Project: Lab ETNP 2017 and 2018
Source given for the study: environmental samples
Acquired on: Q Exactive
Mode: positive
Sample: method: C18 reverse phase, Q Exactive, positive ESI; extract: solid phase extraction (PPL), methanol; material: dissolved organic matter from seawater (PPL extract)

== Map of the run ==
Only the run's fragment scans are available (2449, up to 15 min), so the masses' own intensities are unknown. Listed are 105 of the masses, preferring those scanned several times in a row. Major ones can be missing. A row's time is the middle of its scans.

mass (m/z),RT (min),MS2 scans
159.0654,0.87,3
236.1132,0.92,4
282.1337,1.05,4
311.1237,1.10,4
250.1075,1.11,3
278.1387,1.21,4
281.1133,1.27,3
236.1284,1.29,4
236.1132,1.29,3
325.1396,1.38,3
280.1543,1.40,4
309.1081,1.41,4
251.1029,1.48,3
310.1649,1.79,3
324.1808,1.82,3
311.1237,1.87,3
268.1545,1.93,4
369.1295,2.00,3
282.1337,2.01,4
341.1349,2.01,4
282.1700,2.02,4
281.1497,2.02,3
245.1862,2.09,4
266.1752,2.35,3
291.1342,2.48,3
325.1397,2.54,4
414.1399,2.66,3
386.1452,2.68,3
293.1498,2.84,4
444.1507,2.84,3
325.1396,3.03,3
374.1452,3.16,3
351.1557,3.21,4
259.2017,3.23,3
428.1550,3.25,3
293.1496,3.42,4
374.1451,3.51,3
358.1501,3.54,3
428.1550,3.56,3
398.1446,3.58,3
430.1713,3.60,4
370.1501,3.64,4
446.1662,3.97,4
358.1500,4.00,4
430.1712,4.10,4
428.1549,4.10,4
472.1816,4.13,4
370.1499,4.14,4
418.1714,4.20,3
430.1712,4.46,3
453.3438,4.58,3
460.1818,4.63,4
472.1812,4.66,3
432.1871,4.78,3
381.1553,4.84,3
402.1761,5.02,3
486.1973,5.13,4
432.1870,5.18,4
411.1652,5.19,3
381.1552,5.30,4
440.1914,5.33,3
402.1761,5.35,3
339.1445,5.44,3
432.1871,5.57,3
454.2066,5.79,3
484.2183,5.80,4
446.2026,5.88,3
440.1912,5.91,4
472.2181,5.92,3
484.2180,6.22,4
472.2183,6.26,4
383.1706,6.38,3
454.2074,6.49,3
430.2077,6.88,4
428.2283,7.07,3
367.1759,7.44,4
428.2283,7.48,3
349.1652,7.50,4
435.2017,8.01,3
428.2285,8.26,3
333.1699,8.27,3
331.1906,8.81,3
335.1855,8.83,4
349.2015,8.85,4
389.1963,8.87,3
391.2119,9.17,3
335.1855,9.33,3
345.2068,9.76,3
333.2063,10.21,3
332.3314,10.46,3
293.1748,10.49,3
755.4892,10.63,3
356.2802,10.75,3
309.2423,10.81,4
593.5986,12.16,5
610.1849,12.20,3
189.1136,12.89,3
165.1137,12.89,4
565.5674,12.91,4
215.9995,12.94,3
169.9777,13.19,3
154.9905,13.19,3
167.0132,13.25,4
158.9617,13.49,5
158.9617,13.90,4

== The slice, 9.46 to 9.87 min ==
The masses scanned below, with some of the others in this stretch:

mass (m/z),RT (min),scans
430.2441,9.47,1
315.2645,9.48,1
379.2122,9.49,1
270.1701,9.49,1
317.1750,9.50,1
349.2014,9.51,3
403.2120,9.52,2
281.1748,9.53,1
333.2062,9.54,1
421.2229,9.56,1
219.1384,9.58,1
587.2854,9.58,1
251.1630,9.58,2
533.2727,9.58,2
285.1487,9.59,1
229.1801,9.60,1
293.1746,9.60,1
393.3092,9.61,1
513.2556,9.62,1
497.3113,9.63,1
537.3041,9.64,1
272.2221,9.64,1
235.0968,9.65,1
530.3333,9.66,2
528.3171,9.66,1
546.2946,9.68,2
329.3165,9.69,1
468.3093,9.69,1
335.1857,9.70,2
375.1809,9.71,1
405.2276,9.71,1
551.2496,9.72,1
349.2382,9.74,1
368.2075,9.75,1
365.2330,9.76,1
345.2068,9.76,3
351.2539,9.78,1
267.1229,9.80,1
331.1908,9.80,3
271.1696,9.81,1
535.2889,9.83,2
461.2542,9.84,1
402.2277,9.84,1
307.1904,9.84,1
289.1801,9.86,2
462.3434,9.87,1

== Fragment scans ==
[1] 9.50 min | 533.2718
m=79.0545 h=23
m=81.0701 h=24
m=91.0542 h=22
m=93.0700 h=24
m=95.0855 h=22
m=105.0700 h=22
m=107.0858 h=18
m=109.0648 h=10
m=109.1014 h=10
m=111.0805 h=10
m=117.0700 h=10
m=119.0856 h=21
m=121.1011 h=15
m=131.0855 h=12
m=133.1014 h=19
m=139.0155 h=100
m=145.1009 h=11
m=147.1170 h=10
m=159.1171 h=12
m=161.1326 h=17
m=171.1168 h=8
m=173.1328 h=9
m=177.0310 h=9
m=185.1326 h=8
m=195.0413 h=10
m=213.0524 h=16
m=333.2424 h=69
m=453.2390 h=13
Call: Tentative composition C27H42NaO9+. The call may need more than this one scan. (p = 0.57).
Peaks:
- 79.0545 C6H7+
- 81.0701 C6H9+
- 91.0542 C7H7+
- 93.0700 C7H9+
- 95.0855 C7H11+
- 105.0700 C8H9+
- 107.0858 C8H11+
- 109.0648 C7H9O+
- 109.1014 C8H13+
- 111.0805 C7H11O+
- 117.0700 C9H9+
- 119.0856 C9H11+
- 121.1011 C9H13+
- 131.0855 C10H11+
- 133.1014 C10H13+
- 145.1009 C11H13+
- 147.1170 C11H15+
- 159.1171 C12H15+
- 161.1326 C12H17+
- 171.1168 C13H15+
- 173.1328 C13H17+
- 185.1326 C14H17+
- 195.0413 C11H8NaO2+
- 213.0524 C11H10NaO3+
- 333.2424 C21H33O3+

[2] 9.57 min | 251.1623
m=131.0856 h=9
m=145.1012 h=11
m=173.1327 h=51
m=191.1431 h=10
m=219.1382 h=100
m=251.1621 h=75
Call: The ion is C13H24NaO3+. This ion alone may not settle the call.

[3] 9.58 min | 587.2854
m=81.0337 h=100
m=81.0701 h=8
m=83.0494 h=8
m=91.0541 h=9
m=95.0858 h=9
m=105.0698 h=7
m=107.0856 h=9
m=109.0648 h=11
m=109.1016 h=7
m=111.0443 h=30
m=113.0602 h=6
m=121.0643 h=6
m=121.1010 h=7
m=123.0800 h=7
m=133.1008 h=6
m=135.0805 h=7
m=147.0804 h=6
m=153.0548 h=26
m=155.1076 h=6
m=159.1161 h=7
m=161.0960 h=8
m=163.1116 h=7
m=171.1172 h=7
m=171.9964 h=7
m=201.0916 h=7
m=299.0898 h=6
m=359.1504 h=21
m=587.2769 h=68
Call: Ranked ion formulas (unconfirmed): C32H43O10+, score 0.82. Assuming C32H43O10+: peaks explained: 359.1504 C20H23O6+, 201.0916 C13H13O2+, 171.1172 C13H15+, 163.1116 C11H15O+, 161.0960 C11H13O+, 159.1161 C12H15+, 155.1076 C9H15O2+, 153.0548 C8H9O3+, 147.0804 C10H11O+, 135.0805 C9H11O+, 133.1008 C10H13+, 123.0800 C8H11O+, 121.1010 C9H13+, 121.0643 C8H9O+, 113.0602 C6H9O2+, 111.0443 C6H7O2+, 109.1016 C8H13+, 109.0648 C7H9O+, 107.0856 C8H11+, 105.0698 C8H9+, 95.0858 C7H11+, 91.0541 C7H7+, 83.0494 C5H7O+, 81.0701 C6H9+, 81.0337 C5H5O+.

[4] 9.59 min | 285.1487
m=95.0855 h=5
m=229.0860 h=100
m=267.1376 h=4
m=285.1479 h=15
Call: The ion is C18H21O3+. (p = 1.00).
Peaks:
- 95.0855 C7H11+ loss of C11H10O3
- 229.0860 C14H13O3+ loss of C4H8
- 267.1376 C18H19O2+ loss of H2O
- 285.1479 C18H21O3+ (precursor)

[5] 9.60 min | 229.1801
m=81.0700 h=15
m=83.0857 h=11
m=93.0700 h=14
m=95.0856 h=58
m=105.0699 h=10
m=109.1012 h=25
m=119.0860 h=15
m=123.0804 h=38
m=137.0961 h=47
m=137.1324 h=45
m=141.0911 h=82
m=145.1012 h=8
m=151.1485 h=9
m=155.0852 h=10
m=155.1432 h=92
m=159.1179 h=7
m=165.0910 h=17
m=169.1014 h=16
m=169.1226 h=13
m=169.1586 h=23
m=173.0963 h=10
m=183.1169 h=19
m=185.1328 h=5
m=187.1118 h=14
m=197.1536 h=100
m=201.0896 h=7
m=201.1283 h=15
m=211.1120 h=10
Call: C13H25O3+; most likely C13H24O3 as [M+H]+. No structure assigned. (p = 0.95).
Peaks:
- 81.0700 C6H9+ loss of C7H16O3
- 83.0857 C6H11+ loss of C7H14O3
- 93.0700 C7H9+
- 95.0856 C7H11+ loss of C6H14O3
- 105.0699 C8H9+
- 109.1012 C8H13+ loss of C5H12O3
- 119.0860 C9H11+
- 123.0804 C8H11O+
- 137.1324 C10H17+ loss of C3H8O3
- 141.0911 C8H13O2+ loss of C5H12O
- 145.1012 C11H13+
- 151.1485 C11H19+ loss of C2H6O3
- 155.1432 C10H19O+ loss of C3H6O2
- 159.1179 C12H15+
- 169.1226 C10H17O2+ loss of C3H8O
- 169.1586 C11H21O+ loss of C2H4O2
- 197.1536 C12H21O2+ loss of CH4O

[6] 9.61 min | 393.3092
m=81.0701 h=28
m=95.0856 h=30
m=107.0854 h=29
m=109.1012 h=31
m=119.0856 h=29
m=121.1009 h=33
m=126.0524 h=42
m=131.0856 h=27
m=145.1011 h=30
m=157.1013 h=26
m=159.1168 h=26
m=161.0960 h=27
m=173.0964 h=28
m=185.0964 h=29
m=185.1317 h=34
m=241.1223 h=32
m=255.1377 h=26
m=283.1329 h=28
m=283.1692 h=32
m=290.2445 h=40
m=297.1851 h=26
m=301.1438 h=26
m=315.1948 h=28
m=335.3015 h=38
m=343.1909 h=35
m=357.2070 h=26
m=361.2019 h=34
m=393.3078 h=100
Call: Tentatively Myristamidopropyl betaine, CCCCCCCCCCCCCC(=O)NCCC[N+](C)(C)CC(=O)[O-] or a related isomer (C21H42N2O3, [M+Na]+). A better scan would help confirm this. (p = 0.62).
Peaks:
- 81.0701 C6H9+
- 95.0856 C7H11+
- 107.0854 C8H11+
- 109.1012 C8H13+
- 119.0856 C9H11+
- 121.1009 C9H13+
- 126.0524 C4H9NNaO2+
- 131.0856 C10H11+
- 145.1011 C11H13+
- 157.1013 C12H13+
- 159.1168 C12H15+
- 161.0960 C11H13O+
- 173.0964 C12H13O+
- 185.1317 C14H17+
- 290.2445 C17H33NNaO+ loss of C4H9NO2
- 393.3078 C21H42N2NaO3+ (precursor)

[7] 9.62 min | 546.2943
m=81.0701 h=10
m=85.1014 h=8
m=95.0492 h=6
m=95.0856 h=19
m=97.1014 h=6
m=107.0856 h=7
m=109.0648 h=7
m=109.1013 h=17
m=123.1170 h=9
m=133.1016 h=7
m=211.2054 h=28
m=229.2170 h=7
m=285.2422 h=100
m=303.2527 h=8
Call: Tentatively the lipid SQMG 14:0 (C23H44O11S, [M+NH4]+). (p = 0.52).
Peaks:
- 81.0701 C6H9+
- 85.1014 C6H13+
- 95.0492 C6H7O+
- 95.0856 C7H11+
- 97.1014 C7H13+
- 107.0856 C8H11+
- 109.0648 C7H9O+
- 109.1013 C8H13+
- 123.1170 C9H15+
- 133.1016 C10H13+
- 211.2054 C14H27O+
- 229.2170 C14H29O2+
- 285.2422 C17H33O3+
- 303.2527 C17H35O4+

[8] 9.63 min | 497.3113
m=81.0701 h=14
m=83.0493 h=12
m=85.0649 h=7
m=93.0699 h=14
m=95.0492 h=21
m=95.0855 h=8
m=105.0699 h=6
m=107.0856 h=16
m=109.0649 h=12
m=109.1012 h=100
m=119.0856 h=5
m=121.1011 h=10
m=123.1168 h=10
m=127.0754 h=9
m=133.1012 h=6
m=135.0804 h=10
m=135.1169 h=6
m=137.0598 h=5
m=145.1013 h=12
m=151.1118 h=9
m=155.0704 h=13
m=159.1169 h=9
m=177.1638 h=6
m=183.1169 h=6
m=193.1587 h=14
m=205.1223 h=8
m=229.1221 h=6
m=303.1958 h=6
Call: C27H45O8+; most likely C27H44O8 as [M+H]+. No structure assigned. (p = 0.85).
Peaks:
- 81.0701 C6H9+
- 83.0493 C5H7O+
- 85.0649 C5H9O+
- 93.0699 C7H9+
- 95.0492 C6H7O+
- 95.0855 C7H11+
- 105.0699 C8H9+
- 107.0856 C8H11+
- 109.0649 C7H9O+
- 109.1012 C8H13+
- 119.0856 C9H11+
- 121.1011 C9H13+
- 123.1168 C9H15+
- 127.0754 C7H11O2+
- 133.1012 C10H13+
- 135.0804 C9H11O+
- 135.1169 C10H15+
- 137.0598 C8H9O2+
- 145.1013 C11H13+
- 151.1118 C10H15O+
- 155.0704 C8H11O3+
- 159.1169 C12H15+
- 177.1638 C13H21+
- 183.1169 C14H15+
- 193.1587 C13H21O+
- 205.1223 C13H17O2+
- 229.1221 C15H17O2+
- 303.1958 C19H27O3+ loss of C8H18O5

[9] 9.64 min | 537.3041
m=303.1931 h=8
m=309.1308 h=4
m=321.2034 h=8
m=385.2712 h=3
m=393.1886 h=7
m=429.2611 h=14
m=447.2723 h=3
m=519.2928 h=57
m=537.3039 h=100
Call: C27H46NaO9+; most likely C27H46O9 as [M+Na]+. No structure assigned. (p = 0.99).
Peaks:
- 303.1931 C17H28NaO3+
- 309.1308 C14H22NaO6+
- 321.2034 C17H30NaO4+
- 385.2712 C23H38NaO3+ loss of C4H8O6
- 393.1886 C19H30NaO7+ loss of C8H16O2
- 429.2611 C24H38NaO5+ loss of C3H8O4
- 447.2723 C24H40NaO6+ loss of C3H6O3
- 519.2928 C27H44NaO8+ loss of H2O
- 537.3039 C27H46NaO9+ (precursor)

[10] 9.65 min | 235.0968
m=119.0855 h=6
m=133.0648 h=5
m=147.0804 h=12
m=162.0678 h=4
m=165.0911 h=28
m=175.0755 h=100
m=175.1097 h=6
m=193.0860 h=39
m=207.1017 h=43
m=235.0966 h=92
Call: The ion is C13H15O4+. (p = 1.00).
Peaks:
- 119.0855 C9H11+ loss of C4H4O4
- 133.0648 C9H9O+ loss of C4H6O3
- 147.0804 C10H11O+ loss of C3H4O3
- 165.0911 C10H13O2+ loss of C3H2O2
- 175.0755 C11H11O2+ loss of C2H4O2
- 193.0860 C11H13O3+ loss of C2H2O
- 207.1017 C12H15O3+ loss of CO
- 235.0966 C13H15O4+ (precursor)

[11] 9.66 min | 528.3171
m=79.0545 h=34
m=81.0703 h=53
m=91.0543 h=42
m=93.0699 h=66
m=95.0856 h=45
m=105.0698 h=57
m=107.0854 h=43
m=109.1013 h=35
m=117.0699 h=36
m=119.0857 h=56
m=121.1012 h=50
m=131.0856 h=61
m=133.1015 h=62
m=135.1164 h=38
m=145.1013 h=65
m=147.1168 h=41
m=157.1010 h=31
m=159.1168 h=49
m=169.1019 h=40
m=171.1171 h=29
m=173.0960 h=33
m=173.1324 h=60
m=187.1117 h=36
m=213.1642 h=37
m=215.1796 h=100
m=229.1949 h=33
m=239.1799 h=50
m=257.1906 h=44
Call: Tentative composition C27H46NO9+. (p = 0.60).
Peaks:
- 79.0545 C6H7+
- 81.0703 C6H9+
- 91.0543 C7H7+
- 93.0699 C7H9+
- 95.0856 C7H11+
- 105.0698 C8H9+
- 107.0854 C8H11+
- 109.1013 C8H13+
- 117.0699 C9H9+
- 119.0857 C9H11+
- 121.1012 C9H13+
- 131.0856 C10H11+
- 133.1015 C10H13+
- 135.1164 C10H15+
- 145.1013 C11H13+
- 147.1168 C11H15+
- 157.1010 C12H13+
- 159.1168 C12H15+
- 169.1019 C13H13+
- 171.1171 C13H15+
- 173.0960 C12H13O+
- 173.1324 C13H17+
- 187.1117 C13H15O+
- 213.1642 C16H21+
- 215.1796 C16H23+
- 229.1949 C17H25+
- 239.1799 C18H23+
- 257.1906 C18H25O+

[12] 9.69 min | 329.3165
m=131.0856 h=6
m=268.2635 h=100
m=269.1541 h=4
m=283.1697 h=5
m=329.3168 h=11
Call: Tentatively N,N-dimethyl-3-(tetradecanoylamino)propan-1-amine oxide, CCCCCCCCCCCCCC(=O)NCCC[N+](C)(C)[O-] or a related isomer (C19H40N2O2, [M+H]+). (p = 0.59).
Peaks:
- 131.0856 C10H11+
- 268.2635 C17H34NO+ loss of C2H7NO
- 329.3168 C19H41N2O2+ (precursor)

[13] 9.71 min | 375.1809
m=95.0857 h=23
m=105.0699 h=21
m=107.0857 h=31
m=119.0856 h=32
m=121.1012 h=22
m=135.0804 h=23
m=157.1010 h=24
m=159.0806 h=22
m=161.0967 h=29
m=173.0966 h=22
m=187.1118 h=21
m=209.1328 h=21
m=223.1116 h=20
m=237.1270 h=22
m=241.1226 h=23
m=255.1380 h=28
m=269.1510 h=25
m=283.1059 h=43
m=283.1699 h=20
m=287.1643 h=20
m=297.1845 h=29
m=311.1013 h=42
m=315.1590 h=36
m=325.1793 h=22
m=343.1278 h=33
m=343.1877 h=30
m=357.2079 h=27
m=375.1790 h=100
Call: Tentative composition C21H27O6+. (p = 0.81).
Peaks:
- 95.0857 C7H11+
- 105.0699 C8H9+
- 107.0857 C8H11+
- 119.0856 C9H11+
- 121.1012 C9H13+
- 135.0804 C9H11O+
- 157.1010 C12H13+
- 159.0806 C11H11O+
- 161.0967 C11H13O+
- 173.0966 C12H13O+
- 187.1118 C13H15O+ loss of C8H12O5
- 209.1328 C16H17+ loss of C5H10O6
- 223.1116 C16H15O+ loss of C5H12O5
- 237.1270 C17H17O+ loss of C4H10O5
- 241.1226 C16H17O2+ loss of C5H10O4
- 255.1380 C17H19O2+ loss of C4H8O4
- 283.1699 C19H23O2+ loss of C2H4O4
- 287.1643 C18H23O3+ loss of C3H4O3
- 297.1845 C20H25O2+ loss of CH2O4
- 315.1590 C19H23O4+ loss of C2H4O2
- 375.1790 C21H27O6+ (precursor)

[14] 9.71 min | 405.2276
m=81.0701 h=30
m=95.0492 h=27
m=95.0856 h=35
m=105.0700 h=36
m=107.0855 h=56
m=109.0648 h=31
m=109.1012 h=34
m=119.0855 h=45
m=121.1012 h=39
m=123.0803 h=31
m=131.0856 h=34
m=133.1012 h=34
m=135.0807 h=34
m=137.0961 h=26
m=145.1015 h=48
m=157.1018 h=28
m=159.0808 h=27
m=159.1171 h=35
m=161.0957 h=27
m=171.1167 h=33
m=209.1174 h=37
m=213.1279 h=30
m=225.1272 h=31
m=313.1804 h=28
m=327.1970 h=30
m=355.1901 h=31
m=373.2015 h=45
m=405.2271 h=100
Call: The ion is C23H33O6+. (p = 1.00).
Peaks:
- 81.0701 C6H9+
- 95.0492 C6H7O+
- 95.0856 C7H11+
- 105.0700 C8H9+
- 107.0855 C8H11+
- 109.0648 C7H9O+
- 109.1012 C8H13+
- 119.0855 C9H11+
- 121.1012 C9H13+
- 123.0803 C8H11O+
- 131.0856 C10H11+
- 133.1012 C10H13+
- 135.0807 C9H11O+
- 137.0961 C9H13O+
- 145.1015 C11H13+
- 157.1018 C12H13+
- 159.0808 C11H11O+
- 159.1171 C12H15+
- 161.0957 C11H13O+
- 171.1167 C13H15+
- 209.1174 C12H17O3+ loss of C11H16O3
- 213.1279 C15H17O+ loss of C8H16O5
- 225.1272 C16H17O+ loss of C7H16O5
- 313.1804 C20H25O3+ loss of C3H8O3
- 327.1970 C21H27O3+ loss of C2H6O3
- 355.1901 C22H27O4+
- 373.2015 C22H29O5+ loss of CH4O
- 405.2271 C23H33O6+ (precursor)

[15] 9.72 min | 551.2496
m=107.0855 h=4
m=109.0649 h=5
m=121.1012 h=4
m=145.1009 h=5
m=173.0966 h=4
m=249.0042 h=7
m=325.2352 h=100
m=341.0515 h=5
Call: Comes out with scan 7, and together they fit one molecule, C23H44O11S, as [M+NH4]+ there and [M+Na]+ here. Likely the lipid SQMG 14:0 (C23H44O11S, [M+Na]+). (p = 0.70).
Peaks:
- 107.0855 C8H11+
- 109.0649 C7H9O+
- 121.1012 C9H13+
- 145.1009 C11H13+
- 173.0966 C12H13O+
- 325.2352 C17H34NaO4+
- 341.0515 C9H18NaO10S+

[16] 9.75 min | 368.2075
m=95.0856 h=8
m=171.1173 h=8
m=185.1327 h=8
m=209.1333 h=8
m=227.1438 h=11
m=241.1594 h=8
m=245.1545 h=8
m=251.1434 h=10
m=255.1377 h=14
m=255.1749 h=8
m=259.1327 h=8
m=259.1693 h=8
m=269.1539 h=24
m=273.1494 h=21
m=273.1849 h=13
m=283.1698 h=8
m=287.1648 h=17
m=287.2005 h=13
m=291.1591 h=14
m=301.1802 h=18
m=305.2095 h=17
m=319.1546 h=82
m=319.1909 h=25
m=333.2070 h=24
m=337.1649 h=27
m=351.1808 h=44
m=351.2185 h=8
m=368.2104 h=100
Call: Neutral losses: NH3 to 351.1808, CH5N to 337.1649. Ranked ion formulas (unconfirmed): C19H30NO6+, score 0.88. The first would be C19H26O6 as [M+NH4]+. Assuming C19H30NO6+: assigned ions: 351.1808 C19H27O6+, 337.1649 C18H25O6+, 319.1546 C18H23O5+, 291.1591 C17H23O4+, 287.1648 C18H23O3+, 273.1849 C18H25O2+, 273.1494 C17H21O3+, 269.1539 C18H21O2+, 259.1693 C17H23O2+, 259.1327 C16H19O3+, 255.1749 C18H23O+, 255.1377 C17H19O2+, 251.1434 C18H19O+, 245.1545 C16H21O2+, 241.1594 C17H21O+, 227.1438 C16H19O+, 209.1333 C16H17+, 185.1327 C14H17+, 171.1173 C13H15+, 95.0856 C7H11+.

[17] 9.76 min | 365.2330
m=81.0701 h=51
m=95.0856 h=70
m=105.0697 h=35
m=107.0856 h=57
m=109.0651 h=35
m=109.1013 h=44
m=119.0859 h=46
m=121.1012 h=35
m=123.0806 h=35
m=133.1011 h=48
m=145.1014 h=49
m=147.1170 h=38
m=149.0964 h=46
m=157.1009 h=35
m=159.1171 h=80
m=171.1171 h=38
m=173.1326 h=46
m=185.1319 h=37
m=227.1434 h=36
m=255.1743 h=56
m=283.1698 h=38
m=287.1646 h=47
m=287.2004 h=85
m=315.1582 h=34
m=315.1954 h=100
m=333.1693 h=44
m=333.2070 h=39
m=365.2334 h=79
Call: C21H33O5+; most likely C21H32O5 as [M+H]+. No structure assigned. (p = 0.78).
Peaks:
- 81.0701 C6H9+
- 95.0856 C7H11+
- 105.0697 C8H9+
- 107.0856 C8H11+
- 109.0651 C7H9O+
- 109.1013 C8H13+
- 119.0859 C9H11+
- 121.1012 C9H13+
- 123.0806 C8H11O+
- 133.1011 C10H13+
- 145.1014 C11H13+
- 147.1170 C11H15+
- 149.0964 C10H13O+
- 157.1009 C12H13+
- 159.1171 C12H15+
- 171.1171 C13H15+ loss of C8H18O5
- 173.1326 C13H17+ loss of C8H16O5
- 185.1319 C14H17+ loss of C7H16O5
- 255.1743 C18H23O+
- 283.1698 C19H23O2+
- 287.1646 C18H23O3+
- 287.2004 C19H27O2+ loss of C2H6O3
- 315.1954 C20H27O3+
- 333.2070 C20H29O4+ loss of CH4O
- 365.2334 C21H33O5+ (precursor)

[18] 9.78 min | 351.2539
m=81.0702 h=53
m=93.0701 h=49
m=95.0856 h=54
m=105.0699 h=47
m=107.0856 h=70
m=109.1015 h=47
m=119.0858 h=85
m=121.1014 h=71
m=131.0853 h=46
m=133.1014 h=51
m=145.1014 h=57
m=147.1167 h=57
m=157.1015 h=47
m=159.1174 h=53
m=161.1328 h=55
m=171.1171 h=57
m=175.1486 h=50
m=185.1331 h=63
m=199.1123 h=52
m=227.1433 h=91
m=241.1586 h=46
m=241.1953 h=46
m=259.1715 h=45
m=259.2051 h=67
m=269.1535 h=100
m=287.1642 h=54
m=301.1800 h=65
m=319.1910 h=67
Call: Tentative composition C21H35O4+. (p = 0.85).
Peaks:
- 81.0702 C6H9+
- 93.0701 C7H9+
- 95.0856 C7H11+
- 105.0699 C8H9+
- 107.0856 C8H11+
- 109.1015 C8H13+
- 119.0858 C9H11+
- 121.1014 C9H13+
- 131.0853 C10H11+
- 133.1014 C10H13+
- 145.1014 C11H13+
- 147.1167 C11H15+
- 157.1015 C12H13+
- 159.1174 C12H15+ loss of C9H20O4
- 161.1328 C12H17+ loss of C9H18O4
- 171.1171 C13H15+
- 175.1486 C13H19+ loss of C8H16O4
- 185.1331 C14H17+
- 241.1953 C18H25+
- 259.2051 C18H27O+ loss of C3H8O3

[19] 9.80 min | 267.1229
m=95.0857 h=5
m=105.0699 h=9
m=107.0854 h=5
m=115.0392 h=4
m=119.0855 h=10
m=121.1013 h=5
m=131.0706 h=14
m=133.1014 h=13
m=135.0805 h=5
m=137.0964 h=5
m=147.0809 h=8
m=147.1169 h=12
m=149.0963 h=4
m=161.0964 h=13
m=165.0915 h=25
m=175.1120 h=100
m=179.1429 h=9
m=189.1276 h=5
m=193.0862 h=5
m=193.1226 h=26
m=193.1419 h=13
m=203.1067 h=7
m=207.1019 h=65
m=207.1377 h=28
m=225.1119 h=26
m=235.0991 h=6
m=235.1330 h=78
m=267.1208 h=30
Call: The ion is C14H19O5+. (p = 0.99).
Peaks:
- 95.0857 C7H11+ loss of C7H8O5
- 105.0699 C8H9+ loss of C6H10O5
- 107.0854 C8H11+ loss of C6H8O5
- 115.0392 C5H7O3+ loss of C9H12O2
- 119.0855 C9H11+ loss of C5H8O5
- 121.1013 C9H13+ loss of C5H6O5
- 131.0706 C6H11O3+ loss of C8H8O2
- 133.1014 C10H13+ loss of C4H6O5
- 135.0805 C9H11O+ loss of C5H8O4
- 137.0964 C9H13O+ loss of C5H6O4
- 147.0809 C10H11O+ loss of C4H8O4
- 147.1169 C11H15+ loss of C3H4O5
- 149.0963 C10H13O+ loss of C4H6O4
- 161.0964 C11H13O+ loss of C3H6O4
- 165.0915 C10H13O2+ loss of C4H6O3
- 175.1120 C12H15O+ loss of C2H4O4
- 179.1429 C12H19O+ loss of C2O4
- 189.1276 C13H17O+ loss of CH2O4
- 193.0862 C11H13O3+ loss of C3H6O2
- 193.1226 C12H17O2+ loss of C2H2O3
- 203.1067 C13H15O2+ loss of CH2O2 + H2O
- 207.1019 C12H15O3+ loss of C2H4O2
- 225.1119 C12H17O4+ loss of C2H2O
- 267.1208 C14H19O5+ (precursor)

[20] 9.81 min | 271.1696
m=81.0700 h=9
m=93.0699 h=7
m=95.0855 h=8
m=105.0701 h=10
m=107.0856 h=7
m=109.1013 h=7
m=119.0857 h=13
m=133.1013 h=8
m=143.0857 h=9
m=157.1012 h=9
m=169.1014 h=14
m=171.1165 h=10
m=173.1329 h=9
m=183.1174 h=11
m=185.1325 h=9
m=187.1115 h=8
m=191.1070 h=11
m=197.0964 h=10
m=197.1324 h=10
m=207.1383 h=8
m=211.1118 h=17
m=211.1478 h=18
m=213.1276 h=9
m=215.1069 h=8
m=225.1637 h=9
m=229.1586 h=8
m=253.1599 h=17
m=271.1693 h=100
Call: The ion is C18H23O2+. (p = 1.00).
Peaks:
- 81.0700 C6H9+ loss of C12H14O2
- 93.0699 C7H9+ loss of C11H14O2
- 95.0855 C7H11+ loss of C11H12O2
- 105.0701 C8H9+ loss of C10H14O2
- 107.0856 C8H11+ loss of C10H12O2
- 109.1013 C8H13+ loss of C10H10O2
- 119.0857 C9H11+ loss of C9H12O2
- 133.1013 C10H13+ loss of C8H10O2
- 143.0857 C11H11+ loss of C7H12O2
- 157.1012 C12H13+ loss of C6H10O2
- 169.1014 C13H13+ loss of C5H10O2
- 171.1165 C13H15+ loss of C5H8O2
- 173.1329 C13H17+ loss of C5H6O2
- 183.1174 C14H15+ loss of C4H8O2
- 185.1325 C14H17+ loss of C4H6O2
- 187.1115 C13H15O+ loss of C5H8O
- 191.1070 C12H15O2+ loss of C6H8
- 197.0964 C14H13O+ loss of C4H10O
- 197.1324 C15H17+ loss of C3H6O2
- 207.1383 C13H19O2+ loss of C5H4
- 211.1118 C15H15O+ loss of C3H8O
- 211.1478 C16H19+ loss of C2H4O2
- 213.1276 C15H17O+ loss of C3H6O
- 215.1069 C14H15O2+ loss of C4H8
- 225.1637 C17H21+ loss of CH2O2
- 229.1586 C16H21O+ loss of C2H2O
- 253.1599 C18H21O+ loss of H2O
- 271.1693 C18H23O2+ (precursor)

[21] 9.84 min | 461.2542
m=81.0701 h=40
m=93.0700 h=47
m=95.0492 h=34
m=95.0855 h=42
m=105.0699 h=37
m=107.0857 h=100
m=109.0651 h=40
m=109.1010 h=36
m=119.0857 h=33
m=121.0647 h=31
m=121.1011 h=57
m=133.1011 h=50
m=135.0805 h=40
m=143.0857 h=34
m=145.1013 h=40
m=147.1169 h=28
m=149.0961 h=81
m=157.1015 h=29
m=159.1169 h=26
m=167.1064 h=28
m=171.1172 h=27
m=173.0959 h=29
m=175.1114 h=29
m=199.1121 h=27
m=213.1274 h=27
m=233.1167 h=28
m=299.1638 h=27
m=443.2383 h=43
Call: The ion is C26H37O7+. (p = 1.00).
Peaks:
- 81.0701 C6H9+
- 93.0700 C7H9+
- 95.0492 C6H7O+
- 95.0855 C7H11+
- 105.0699 C8H9+
- 107.0857 C8H11+
- 109.0651 C7H9O+
- 109.1010 C8H13+
- 119.0857 C9H11+
- 121.0647 C8H9O+
- 121.1011 C9H13+
- 133.1011 C10H13+
- 135.0805 C9H11O+
- 143.0857 C11H11+
- 145.1013 C11H13+
- 147.1169 C11H15+
- 149.0961 C10H13O+
- 157.1015 C12H13+
- 159.1169 C12H15+
- 167.1064 C10H15O2+
- 171.1172 C13H15+
- 173.0959 C12H13O+
- 175.1114 C12H15O+
- 199.1121 C14H15O+
- 213.1274 C15H17O+
- 233.1167 C14H17O3+
- 299.1638 C19H23O3+ loss of C7H14O4

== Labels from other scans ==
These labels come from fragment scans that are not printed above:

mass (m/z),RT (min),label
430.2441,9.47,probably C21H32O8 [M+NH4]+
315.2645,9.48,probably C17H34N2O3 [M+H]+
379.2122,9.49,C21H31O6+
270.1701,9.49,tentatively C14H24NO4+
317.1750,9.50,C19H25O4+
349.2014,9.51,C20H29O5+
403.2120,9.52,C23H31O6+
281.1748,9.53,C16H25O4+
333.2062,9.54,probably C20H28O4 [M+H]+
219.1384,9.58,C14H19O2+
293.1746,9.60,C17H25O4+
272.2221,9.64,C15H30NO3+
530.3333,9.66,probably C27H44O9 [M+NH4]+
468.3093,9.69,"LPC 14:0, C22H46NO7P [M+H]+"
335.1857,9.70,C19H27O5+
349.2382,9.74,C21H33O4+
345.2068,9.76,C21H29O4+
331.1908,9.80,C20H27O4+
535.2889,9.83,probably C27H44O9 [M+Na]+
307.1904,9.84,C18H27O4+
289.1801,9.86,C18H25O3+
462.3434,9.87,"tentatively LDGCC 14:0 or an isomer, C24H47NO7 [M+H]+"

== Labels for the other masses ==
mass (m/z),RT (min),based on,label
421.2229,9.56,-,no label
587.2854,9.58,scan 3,no label
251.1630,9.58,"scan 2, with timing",probably [M+Na]+ of the molecule that gives 229.1801 (C13H24O3)
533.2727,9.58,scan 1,tentatively C27H42NaO9+
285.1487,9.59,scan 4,C18H21O3+
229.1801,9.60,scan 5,probably C13H24O3 [M+H]+
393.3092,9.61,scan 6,"tentatively Myristamidopropyl betaine or an isomer, C21H42N2O3 [M+Na]+, usually a lab contaminant"
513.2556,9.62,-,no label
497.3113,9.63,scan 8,probably C27H44O8 [M+H]+
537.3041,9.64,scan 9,probably C27H46O9 [M+Na]+
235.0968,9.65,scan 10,C13H15O4+
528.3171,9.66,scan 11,tentatively C27H46NO9+
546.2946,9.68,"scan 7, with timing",probably [M+NH4]+ of the molecule that gives 551.2496 (likely SQMG 14:0)
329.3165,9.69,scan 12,"tentatively N,N-dimethyl-3-(tetradecanoylamino)propan-1-amine oxide or an isomer, C19H40N2O2 [M+H]+, usually a lab contaminant"
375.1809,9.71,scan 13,tentatively C21H27O6+
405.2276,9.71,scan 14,C23H33O6+
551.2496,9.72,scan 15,"likely SQMG 14:0, C23H44O11S [M+Na]+"
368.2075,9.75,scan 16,no label
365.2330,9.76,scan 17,probably C21H32O5 [M+H]+
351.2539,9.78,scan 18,tentatively C21H35O4+
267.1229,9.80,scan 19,C14H19O5+
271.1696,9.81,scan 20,C18H23O2+
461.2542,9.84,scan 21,C26H37O7+
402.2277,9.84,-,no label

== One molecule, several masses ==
- At 9.60 min, 2 masses probably come from one molecule, C13H24O3: 229.1801 [M+H]+ and 251.1630 [M+Na]+.
- At 9.72 min, 2 masses probably come from one molecule, likely SQMG 14:0 (C23H44O11S): 551.2496 [M+Na]+ and 546.2946 [M+NH4]+.